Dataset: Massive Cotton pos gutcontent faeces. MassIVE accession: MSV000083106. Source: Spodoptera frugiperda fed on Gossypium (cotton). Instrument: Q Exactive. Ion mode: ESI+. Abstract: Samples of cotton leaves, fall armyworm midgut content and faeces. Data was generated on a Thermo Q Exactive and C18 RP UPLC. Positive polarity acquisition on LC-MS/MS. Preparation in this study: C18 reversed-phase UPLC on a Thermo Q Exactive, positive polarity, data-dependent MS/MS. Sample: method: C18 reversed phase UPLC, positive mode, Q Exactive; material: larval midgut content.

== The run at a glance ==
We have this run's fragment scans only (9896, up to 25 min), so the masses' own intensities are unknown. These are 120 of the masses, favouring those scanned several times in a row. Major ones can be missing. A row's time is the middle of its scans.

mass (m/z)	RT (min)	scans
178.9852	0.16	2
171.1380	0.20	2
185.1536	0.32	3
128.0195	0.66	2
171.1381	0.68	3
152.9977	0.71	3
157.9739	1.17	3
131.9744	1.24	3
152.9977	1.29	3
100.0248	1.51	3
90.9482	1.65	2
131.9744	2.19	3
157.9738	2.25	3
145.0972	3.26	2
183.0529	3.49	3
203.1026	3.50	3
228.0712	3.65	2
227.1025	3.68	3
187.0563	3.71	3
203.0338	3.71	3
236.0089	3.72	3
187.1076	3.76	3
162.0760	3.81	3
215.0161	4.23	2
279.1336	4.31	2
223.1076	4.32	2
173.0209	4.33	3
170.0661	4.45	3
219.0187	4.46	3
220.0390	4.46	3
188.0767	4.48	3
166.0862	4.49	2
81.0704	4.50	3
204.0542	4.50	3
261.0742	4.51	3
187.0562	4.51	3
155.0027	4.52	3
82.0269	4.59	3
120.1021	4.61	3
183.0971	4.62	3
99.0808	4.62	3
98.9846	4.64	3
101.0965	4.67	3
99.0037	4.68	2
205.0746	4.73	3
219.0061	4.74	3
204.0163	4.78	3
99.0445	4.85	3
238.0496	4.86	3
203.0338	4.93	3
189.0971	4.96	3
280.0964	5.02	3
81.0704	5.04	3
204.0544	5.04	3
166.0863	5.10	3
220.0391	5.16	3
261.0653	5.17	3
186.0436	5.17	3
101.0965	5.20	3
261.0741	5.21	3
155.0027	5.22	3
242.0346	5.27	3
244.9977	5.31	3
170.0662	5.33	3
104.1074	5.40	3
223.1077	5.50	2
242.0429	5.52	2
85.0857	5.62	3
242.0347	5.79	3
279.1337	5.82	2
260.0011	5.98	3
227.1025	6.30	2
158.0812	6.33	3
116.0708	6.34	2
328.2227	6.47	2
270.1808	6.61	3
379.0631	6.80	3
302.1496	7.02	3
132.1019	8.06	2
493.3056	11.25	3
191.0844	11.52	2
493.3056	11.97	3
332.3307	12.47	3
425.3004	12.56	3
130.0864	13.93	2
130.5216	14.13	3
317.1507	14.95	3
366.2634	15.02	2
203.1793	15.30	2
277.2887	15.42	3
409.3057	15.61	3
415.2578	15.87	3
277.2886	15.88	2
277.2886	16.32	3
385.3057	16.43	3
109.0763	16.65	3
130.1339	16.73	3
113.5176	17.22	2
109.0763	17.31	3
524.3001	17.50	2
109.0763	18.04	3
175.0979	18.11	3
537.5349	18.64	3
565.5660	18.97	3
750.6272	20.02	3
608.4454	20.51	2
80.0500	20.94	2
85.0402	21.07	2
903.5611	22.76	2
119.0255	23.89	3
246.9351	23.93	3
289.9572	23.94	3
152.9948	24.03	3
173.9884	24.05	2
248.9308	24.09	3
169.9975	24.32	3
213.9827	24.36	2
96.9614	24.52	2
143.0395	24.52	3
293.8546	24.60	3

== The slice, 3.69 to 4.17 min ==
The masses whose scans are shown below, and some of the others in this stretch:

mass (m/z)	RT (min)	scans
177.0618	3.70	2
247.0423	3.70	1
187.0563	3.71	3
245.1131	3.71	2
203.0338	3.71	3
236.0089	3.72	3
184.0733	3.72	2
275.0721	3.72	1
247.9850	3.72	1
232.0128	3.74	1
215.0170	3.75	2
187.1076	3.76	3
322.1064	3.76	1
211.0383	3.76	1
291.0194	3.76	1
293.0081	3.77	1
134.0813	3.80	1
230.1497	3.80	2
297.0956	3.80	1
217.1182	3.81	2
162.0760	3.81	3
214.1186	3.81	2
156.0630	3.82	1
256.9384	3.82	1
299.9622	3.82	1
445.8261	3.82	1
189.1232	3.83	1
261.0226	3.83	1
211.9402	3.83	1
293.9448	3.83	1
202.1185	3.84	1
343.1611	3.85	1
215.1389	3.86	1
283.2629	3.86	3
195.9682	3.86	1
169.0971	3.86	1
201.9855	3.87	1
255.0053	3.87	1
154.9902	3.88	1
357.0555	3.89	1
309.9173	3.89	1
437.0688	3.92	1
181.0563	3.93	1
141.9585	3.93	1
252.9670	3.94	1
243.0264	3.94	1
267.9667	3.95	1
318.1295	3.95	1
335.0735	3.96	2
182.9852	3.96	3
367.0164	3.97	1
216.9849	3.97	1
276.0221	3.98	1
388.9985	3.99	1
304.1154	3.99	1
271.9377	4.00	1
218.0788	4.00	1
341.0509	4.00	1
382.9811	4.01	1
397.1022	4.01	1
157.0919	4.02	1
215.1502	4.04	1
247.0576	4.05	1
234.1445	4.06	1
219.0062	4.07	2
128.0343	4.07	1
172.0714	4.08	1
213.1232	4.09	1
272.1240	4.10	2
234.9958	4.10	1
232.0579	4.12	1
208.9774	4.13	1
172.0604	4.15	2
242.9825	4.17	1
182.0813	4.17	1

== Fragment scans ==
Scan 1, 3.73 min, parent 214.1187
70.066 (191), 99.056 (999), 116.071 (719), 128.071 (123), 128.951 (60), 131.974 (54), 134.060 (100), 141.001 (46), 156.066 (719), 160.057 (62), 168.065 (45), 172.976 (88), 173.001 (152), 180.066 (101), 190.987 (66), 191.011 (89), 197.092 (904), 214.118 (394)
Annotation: C9H16N3O3+; most likely C9H15N3O3 as [M+H]+. No structure assigned. Class: Carboxylic acids and derivatives.
Assigned peaks:
214.118 C9H16N3O3+ (precursor)
197.092 C9H13N2O3+ (NH3 lost)
168.065 C8H10NO3+ (CH6N2 lost)
156.066 C7H10NO3+ (C2H6N2 lost)
134.060 C8H8NO+
128.071 C6H10NO2+ (C3H6N2O lost)
116.071 C5H10NO2+ (C4H6N2O lost)
99.056 C4H7N2O+
70.066 C4H8N+

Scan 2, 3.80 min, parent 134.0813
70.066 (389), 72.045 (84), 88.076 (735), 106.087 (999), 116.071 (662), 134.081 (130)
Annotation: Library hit: N,N-Bis(2-hydroxyethyl)formamide; C5H11NO3; [M+H]+; O=CN(CCO)CCO.
Assigned peaks:
134.081 C5H12NO3+ (precursor)
116.071 C5H10NO2+ (H2O lost)
106.087 C4H12NO2+ (CO lost)
88.076 C4H10NO+ (CH2O2 lost)
72.045 C3H6NO+ (C2H6O2 lost)
70.066 C4H8N+ (CH2O2 + H2O lost)

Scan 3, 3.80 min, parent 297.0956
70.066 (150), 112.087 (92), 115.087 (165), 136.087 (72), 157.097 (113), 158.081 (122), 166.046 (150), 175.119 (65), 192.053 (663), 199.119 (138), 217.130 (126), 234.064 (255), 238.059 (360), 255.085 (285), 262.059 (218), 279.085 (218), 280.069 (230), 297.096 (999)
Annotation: C8H18N4O6P+; most likely C8H17N4O6P as [M+H]+. No structure assigned. Class: Carboxylic acids and derivatives.
Assigned peaks:
297.096 C8H18N4O6P+ (precursor)
280.069 C8H15N3O6P+ (NH3 lost)
279.085 C8H16N4O5P+ (H2O lost)
262.059 C8H13N3O5P+ (H2O + NH3 lost)
255.085 C6H16N4O5P+ (C2H2O lost)
238.059 C6H13N3O5P+ (C2H5NO lost)
234.064 C7H13N3O4P+ (CH5NO2 lost)
217.130 C8H17N4O3+ (HPO3 lost)
199.119 C8H15N4O2+ (H3PO4 lost)
192.053 C5H11N3O3P+
175.119 C6H15N4O2+
158.081 C7H12NO3+
157.097 C7H13N2O2+
136.087 C7H10N3+
115.087 C5H11N2O+
112.087 C5H10N3+
70.066 C4H8N+
Ranked candidates for C8H17N4O6P [M+H]+:
CC(=O)NC(CCCN=C(N)NP(=O)(O)O)C(=O)O (in silico): 0.20
something else: 0.80

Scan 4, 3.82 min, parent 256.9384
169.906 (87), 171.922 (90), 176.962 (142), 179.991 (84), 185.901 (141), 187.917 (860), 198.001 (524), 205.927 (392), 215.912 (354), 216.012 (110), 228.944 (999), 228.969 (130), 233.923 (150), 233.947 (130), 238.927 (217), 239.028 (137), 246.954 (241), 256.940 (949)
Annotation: Likely inorganic or metal-containing ion.

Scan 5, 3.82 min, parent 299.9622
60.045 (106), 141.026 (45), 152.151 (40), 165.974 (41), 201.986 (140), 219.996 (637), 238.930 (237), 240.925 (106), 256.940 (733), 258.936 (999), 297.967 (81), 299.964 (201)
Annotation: Likely inorganic or metal-containing ion.

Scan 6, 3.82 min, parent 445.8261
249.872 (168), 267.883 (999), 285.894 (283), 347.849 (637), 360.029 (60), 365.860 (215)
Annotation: Likely inorganic or metal-containing ion.

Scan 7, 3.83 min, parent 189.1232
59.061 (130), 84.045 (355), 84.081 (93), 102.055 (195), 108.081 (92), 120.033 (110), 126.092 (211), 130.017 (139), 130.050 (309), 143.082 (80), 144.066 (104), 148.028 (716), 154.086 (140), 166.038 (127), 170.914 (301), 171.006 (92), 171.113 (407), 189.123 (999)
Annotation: C8H17N2O3+; most likely C8H16N2O3 as [M+H]+. No structure assigned. Class: Carboxylic acids and derivatives.
Assigned peaks:
189.123 C8H17N2O3+ (precursor)
171.113 C8H15N2O2+ (H2O lost)
154.086 C8H12NO2+ (H2O + NH3 lost)
144.066 C6H10NO3+ (C2H7N lost)
143.082 C6H11N2O2+ (C2H6O lost)
130.050 C5H8NO3+ (C3H9N lost)
126.092 C7H12NO+ (CH5NO2 lost)
108.081 C7H10N+
102.055 C4H8NO2+ (C4H9NO lost)
84.081 C5H10N+
84.045 C4H6NO+
59.061 C2H7N2+

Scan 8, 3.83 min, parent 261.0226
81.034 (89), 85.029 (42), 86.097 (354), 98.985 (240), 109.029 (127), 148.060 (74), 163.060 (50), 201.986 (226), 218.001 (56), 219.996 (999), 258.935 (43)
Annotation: Fragments with one fitting formula: 109.029 C6H5O2+, 81.034 C5H5O+. No confident formula. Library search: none.

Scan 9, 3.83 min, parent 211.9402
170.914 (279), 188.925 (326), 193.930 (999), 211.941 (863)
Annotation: Likely inorganic or metal-containing ion.

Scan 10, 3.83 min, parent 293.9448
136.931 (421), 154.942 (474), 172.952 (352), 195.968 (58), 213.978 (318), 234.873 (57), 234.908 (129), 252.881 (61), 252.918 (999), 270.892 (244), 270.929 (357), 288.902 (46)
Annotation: Likely inorganic or metal-containing ion.

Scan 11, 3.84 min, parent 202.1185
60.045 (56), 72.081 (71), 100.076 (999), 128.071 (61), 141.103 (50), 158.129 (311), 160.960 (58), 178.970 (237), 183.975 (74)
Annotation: The ion is C8H16N3O3+.
Assigned peaks:
158.129 C7H16N3O+ (CO2 lost)
141.103 C7H13N2O+ (CH3NO2 lost)
128.071 C6H10NO2+ (C2H6N2O lost)
100.076 C5H10NO+
72.081 C4H10N+
60.045 C2H6NO+

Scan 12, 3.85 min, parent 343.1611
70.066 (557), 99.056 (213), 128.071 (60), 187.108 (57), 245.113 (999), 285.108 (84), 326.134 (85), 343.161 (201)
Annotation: C14H23N4O6+; most likely C14H22N4O6 as [M+H]+. No structure assigned.
Assigned peaks:
343.161 C14H23N4O6+ (precursor)
285.108 C12H17N2O6+ (C2H6N2 lost)
245.113 C10H17N2O5+ (C4H6N2O lost)
187.108 C8H15N2O3+
128.071 C6H10NO2+
99.056 C4H7N2O+
70.066 C4H8N+

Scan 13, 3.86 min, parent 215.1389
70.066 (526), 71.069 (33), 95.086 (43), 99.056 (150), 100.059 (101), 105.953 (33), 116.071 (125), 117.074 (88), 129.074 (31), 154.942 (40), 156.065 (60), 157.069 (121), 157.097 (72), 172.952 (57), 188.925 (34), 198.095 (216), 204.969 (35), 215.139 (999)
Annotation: C10H19N2O3+; most likely C10H18N2O3 as [M+H]+. No structure assigned. Class: Carboxylic acids and derivatives.
Assigned peaks:
215.139 C10H19N2O3+ (precursor)
157.097 C7H13N2O2+ (C3H6O lost)
156.065 C7H10NO3+ (C3H9N lost)
116.071 C5H10NO2+ (C5H9NO lost)
99.056 C4H7N2O+
95.086 C7H11+
70.066 C4H8N+

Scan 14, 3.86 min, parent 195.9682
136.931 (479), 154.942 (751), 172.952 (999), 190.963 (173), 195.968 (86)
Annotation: Likely inorganic or metal-containing ion.

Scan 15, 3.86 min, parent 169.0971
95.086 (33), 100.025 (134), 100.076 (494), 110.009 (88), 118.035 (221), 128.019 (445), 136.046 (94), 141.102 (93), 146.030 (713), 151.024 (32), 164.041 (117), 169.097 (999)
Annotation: Tentative composition C8H13N2O2+. The call may need more than this one scan. Much of the strong signal is not assigned to this ion.

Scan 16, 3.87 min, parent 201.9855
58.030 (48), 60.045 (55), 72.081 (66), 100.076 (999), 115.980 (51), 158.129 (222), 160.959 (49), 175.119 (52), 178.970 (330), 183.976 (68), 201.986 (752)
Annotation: Likely inorganic or metal-containing ion. A better scan would help confirm this.

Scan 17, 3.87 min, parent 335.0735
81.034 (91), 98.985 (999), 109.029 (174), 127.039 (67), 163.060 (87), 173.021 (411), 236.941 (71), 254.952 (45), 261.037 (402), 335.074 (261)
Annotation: C9H20O11P+; most likely C9H19O11P as [M+H]+. No structure assigned. Class: Glycerophospholipids.
Assigned peaks:
335.074 C9H20O11P+ (precursor)
261.037 C6H14O9P+ (C3H6O2 lost)
173.021 C3H10O6P+
163.060 C6H11O5+
127.039 C6H7O3+
109.029 C6H5O2+
98.985 H4O4P+
81.034 C5H5O+
Ranked candidates for C9H19O11P [M+H]+:
Glycerylphosphoinositol, O=P(O)(OCC(O)CO)OC1C(O)C(O)C(O)C(O)C1O: 0.39
O=P(O)(OCC(O)CO)OC1OC(CO)C(O)C(O)C1O: 0.04
O=P(O)(OC(CO)CO)OC1C(O)C(O)C(O)C(O)C1O (in silico): 0.03
something else: 0.54

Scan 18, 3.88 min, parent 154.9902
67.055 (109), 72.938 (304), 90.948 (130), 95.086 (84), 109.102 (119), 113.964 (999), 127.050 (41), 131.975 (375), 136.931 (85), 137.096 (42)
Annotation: Likely inorganic or metal-containing ion.

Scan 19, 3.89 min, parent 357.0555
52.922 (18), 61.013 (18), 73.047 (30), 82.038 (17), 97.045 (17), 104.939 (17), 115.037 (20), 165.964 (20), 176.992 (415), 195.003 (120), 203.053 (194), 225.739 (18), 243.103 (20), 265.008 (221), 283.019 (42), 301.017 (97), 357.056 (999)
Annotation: Comes out with scan 17, and the two masses fit one molecule, C9H19O11P, as [M+H]+ there and [M+Na]+ here. The ion is then C9H19NaO11P+.
Assigned peaks:
357.056 C9H19NaO11P+ (precursor)
283.019 C6H13NaO9P+ (C3H6O2 lost)
265.008 C6H11NaO8P+ (C3H8O3 lost)
203.053 C6H12NaO6+
195.003 C3H9NaO6P+
176.992 C3H7NaO5P+
115.037 C3H8NaO3+
Ranked candidates for C9H19O11P [M+Na]+:
Glycerylphosphoinositol, O=P(O)(OCC(O)CO)OC1C(O)C(O)C(O)C(O)C1O: 0.38
O=P(O)(OC(CO)CO)OC1C(O)C(O)C(O)C(O)C1O (in silico): 0.05
O=P(O)(OCC(O)CO)OC1OC(CO)C(O)C(O)C1O: 0.04
something else: 0.53

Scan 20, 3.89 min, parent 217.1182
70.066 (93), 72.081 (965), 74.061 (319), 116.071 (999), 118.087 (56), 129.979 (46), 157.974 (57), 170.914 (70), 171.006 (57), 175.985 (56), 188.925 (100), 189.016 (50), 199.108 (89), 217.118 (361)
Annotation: C9H17N2O4+; most likely C9H16N2O4 as [M+H]+. No structure assigned. Class: Carboxylic acids and derivatives.
Assigned peaks:
217.118 C9H17N2O4+ (precursor)
199.108 C9H15N2O3+ (H2O lost)
118.087 C5H12NO2+ (C4H5NO2 lost)
116.071 C5H10NO2+
74.061 C3H8NO+
72.081 C4H10N+
70.066 C4H8N+

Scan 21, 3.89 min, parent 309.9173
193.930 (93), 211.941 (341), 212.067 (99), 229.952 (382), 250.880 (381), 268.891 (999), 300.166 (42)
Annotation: Likely inorganic or metal-containing ion.

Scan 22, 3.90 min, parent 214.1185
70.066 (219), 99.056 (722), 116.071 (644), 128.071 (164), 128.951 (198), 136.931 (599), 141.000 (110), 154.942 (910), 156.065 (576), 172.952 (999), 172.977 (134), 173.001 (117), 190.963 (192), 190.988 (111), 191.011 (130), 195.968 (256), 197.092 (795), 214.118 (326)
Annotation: Tentative composition C9H16N3O3+.

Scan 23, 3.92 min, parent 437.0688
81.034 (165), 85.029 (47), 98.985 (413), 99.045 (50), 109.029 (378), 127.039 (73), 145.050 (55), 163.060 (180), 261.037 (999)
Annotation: C12H22O15P+; most likely C12H21O15P as [M+H]+. No structure assigned. Class: Organooxygen compounds.
Assigned peaks:
261.037 C6H14O9P+
163.060 C6H11O5+
145.050 C6H9O4+
127.039 C6H7O3+
109.029 C6H5O2+
99.045 C5H7O2+
98.985 H4O4P+
85.029 C4H5O2+
81.034 C5H5O+
Ranked candidates for C12H21O15P [M+H]+:
O=C(O)C1OC(OC2C(O)C(O)C(O)C(OP(=O)(O)O)C2O)C(O)C(O)C1O (in silico): 0.06
O=C(O)C1OC(OC2C(O)C(O)C(O)C(O)C2OP(=O)(O)O)C(O)C(O)C1O (in silico): 0.05
something else: 0.89

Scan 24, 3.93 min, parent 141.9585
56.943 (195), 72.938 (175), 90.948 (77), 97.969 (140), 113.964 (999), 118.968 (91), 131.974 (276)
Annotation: Likely inorganic or metal-containing ion.

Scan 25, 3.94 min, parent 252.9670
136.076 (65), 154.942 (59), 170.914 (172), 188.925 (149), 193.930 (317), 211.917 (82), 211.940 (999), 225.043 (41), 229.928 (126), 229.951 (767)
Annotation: Likely inorganic or metal-containing ion.

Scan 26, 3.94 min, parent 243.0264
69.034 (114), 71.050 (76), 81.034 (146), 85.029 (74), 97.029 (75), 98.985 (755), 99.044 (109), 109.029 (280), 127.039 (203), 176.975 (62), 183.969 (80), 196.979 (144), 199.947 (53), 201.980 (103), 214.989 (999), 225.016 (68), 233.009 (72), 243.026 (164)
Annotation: The ion is C6H12O8P+.
Assigned peaks:
243.026 C6H12O8P+ (precursor)
225.016 C6H10O7P+ (H2O lost)
127.039 C6H7O3+
109.029 C6H5O2+
99.044 C5H7O2+
98.985 H4O4P+
97.029 C5H5O2+
85.029 C4H5O2+
81.034 C5H5O+
71.050 C4H7O+
69.034 C4H5O+
Ranked candidates for C6H13O9P [M+H-H2O]+:
Glucose 6-phosphate, O=P(O)(O)OCC1OC(O)C(O)C(O)C1O: 0.28
fructose 1-phosphate, O=C(COP(=O)(O)O)C(O)C(O)C(O)CO: 0.06
something else: 0.66

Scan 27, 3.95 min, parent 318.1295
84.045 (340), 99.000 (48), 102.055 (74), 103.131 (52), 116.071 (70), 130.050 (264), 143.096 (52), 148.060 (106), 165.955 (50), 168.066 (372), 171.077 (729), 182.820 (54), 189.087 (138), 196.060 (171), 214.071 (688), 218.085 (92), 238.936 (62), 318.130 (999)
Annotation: C12H20N3O7+; most likely C12H19N3O7 as [M+H]+. No structure assigned. Class: Carboxylic acids and derivatives.
Assigned peaks:
318.130 C12H20N3O7+ (precursor)
214.071 C9H12NO5+
196.060 C9H10NO4+
189.087 C7H13N2O4+
171.077 C7H11N2O3+
168.066 C8H10NO3+
148.060 C5H10NO4+
130.050 C5H8NO3+
116.071 C5H10NO2+
102.055 C4H8NO2+
84.045 C4H6NO+

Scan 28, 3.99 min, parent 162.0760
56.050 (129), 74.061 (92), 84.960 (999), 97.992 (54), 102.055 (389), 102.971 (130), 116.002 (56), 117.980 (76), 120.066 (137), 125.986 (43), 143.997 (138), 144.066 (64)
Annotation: C6H12NO4+; most likely C6H11NO4 as [M+H]+. No structure assigned. Much of the strong signal is not assigned to this ion.

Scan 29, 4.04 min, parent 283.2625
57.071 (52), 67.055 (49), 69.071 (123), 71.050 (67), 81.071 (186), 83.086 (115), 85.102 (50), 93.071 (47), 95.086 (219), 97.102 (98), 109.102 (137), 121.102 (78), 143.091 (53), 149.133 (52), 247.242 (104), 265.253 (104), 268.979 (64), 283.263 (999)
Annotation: C18H35O2+; most likely C18H34O2 as [M+H]+. No structure assigned.
Assigned peaks:
283.263 C18H35O2+ (precursor)
265.253 C18H33O+ (H2O lost)
247.242 C18H31+ (2 H2O lost)
149.133 C11H17+
121.102 C9H13+
109.102 C8H13+
97.102 C7H13+
95.086 C7H11+
93.071 C7H9+
85.102 C6H13+
83.086 C6H11+
81.071 C6H9+
71.050 C4H7O+
69.071 C5H9+
67.055 C5H7+
57.071 C4H9+

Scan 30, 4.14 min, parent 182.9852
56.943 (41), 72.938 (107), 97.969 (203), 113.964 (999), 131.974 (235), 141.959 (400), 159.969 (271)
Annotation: Likely inorganic or metal-containing ion.

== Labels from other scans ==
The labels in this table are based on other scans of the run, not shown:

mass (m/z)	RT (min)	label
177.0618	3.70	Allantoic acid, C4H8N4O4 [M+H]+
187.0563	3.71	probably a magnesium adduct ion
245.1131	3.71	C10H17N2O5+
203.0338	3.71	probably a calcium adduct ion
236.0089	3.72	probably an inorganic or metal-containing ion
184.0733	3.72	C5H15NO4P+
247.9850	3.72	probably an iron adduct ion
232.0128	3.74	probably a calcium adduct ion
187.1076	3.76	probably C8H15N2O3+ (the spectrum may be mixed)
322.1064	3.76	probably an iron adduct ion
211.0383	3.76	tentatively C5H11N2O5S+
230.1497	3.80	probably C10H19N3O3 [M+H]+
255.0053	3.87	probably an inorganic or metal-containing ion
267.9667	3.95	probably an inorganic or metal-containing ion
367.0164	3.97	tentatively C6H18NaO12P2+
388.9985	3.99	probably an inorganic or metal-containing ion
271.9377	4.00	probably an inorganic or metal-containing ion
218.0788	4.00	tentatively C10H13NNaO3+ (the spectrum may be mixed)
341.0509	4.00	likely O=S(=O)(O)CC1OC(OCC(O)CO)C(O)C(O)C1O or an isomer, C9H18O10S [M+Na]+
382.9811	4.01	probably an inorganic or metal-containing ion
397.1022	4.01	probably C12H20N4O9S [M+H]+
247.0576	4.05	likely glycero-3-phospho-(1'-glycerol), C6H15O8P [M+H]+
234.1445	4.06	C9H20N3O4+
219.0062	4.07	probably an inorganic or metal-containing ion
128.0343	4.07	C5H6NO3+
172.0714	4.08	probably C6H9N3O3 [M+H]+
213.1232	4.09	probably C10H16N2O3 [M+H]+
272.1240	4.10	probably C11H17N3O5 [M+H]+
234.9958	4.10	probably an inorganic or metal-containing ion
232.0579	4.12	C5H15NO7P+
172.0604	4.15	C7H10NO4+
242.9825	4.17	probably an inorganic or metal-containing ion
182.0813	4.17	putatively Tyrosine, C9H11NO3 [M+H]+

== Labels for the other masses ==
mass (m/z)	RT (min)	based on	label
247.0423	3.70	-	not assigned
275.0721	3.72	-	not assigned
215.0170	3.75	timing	probably [M+K]+ of the molecule that gives 177.0618 (Allantoic acid)
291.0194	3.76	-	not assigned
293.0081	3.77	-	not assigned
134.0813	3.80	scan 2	putatively N,N-Bis(2-hydroxyethyl)formamide, C5H11NO3 [M+H]+, usually a lab contaminant
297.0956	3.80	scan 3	probably C8H17N4O6P [M+H]+
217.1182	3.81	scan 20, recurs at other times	probably C9H16N2O4 [M+H]+ (perhaps background, or a peak's tail)
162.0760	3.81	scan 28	probably C6H11NO4 [M+H]+ (the spectrum may be mixed)
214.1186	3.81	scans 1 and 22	probably C9H15N3O3 [M+H]+
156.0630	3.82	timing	probably [M+Na]+ of the molecule that gives 134.0813 (putatively N,N-Bis(2-hydroxyethyl)formamide), usually a lab contaminant
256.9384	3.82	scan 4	probably an inorganic or metal-containing ion
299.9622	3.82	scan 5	probably an inorganic or metal-containing ion
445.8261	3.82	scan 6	probably an inorganic or metal-containing ion
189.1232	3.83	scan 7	probably C8H16N2O3 [M+H]+
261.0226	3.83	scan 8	not assigned
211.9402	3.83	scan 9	probably an inorganic or metal-containing ion
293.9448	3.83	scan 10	probably an inorganic or metal-containing ion
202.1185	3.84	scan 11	C8H16N3O3+
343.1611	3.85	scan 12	probably C14H22N4O6 [M+H]+
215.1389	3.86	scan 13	probably C10H18N2O3 [M+H]+
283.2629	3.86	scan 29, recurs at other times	probably C18H34O2 [M+H]+ (perhaps background, or a peak's tail)
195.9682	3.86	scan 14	probably an inorganic or metal-containing ion
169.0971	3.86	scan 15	tentatively C8H13N2O2+ (the spectrum may be mixed)
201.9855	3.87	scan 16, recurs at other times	probably an inorganic or metal-containing ion (perhaps background, or a peak's tail)
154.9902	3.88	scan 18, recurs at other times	probably an inorganic or metal-containing ion (perhaps background, or a peak's tail)
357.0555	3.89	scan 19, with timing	probably [M+Na]+ of the molecule that gives 335.0735 (C9H19O11P)
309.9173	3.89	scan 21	probably an inorganic or metal-containing ion
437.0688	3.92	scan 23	probably C12H21O15P [M+H]+
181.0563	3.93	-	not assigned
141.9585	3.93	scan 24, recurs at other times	probably an inorganic or metal-containing ion (perhaps background, or a peak's tail)
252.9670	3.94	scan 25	probably an inorganic or metal-containing ion
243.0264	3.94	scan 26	C6H12O8P+
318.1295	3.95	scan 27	probably C12H19N3O7 [M+H]+
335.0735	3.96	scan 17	probably C9H19O11P [M+H]+
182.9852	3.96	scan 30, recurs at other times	probably an inorganic or metal-containing ion (perhaps background, or a peak's tail)
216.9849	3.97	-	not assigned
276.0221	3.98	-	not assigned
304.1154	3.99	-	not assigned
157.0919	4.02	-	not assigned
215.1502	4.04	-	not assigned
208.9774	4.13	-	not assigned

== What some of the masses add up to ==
- At 3.70 min, 2 masses probably come from one molecule, Allantoic acid (C4H8N4O4): 177.0618 [M+H]+ and 215.0170 [M+K]+.
- At 3.80 min, 2 masses probably come from one molecule, putatively N,N-Bis(2-hydroxyethyl)formamide (C5H11NO3), usually a lab contaminant: 134.0813 [M+H]+ and 156.0630 [M+Na]+.
- At 3.96 min, 2 masses probably come from one molecule, C9H19O11P: 335.0735 [M+H]+ and 357.0555 [M+Na]+.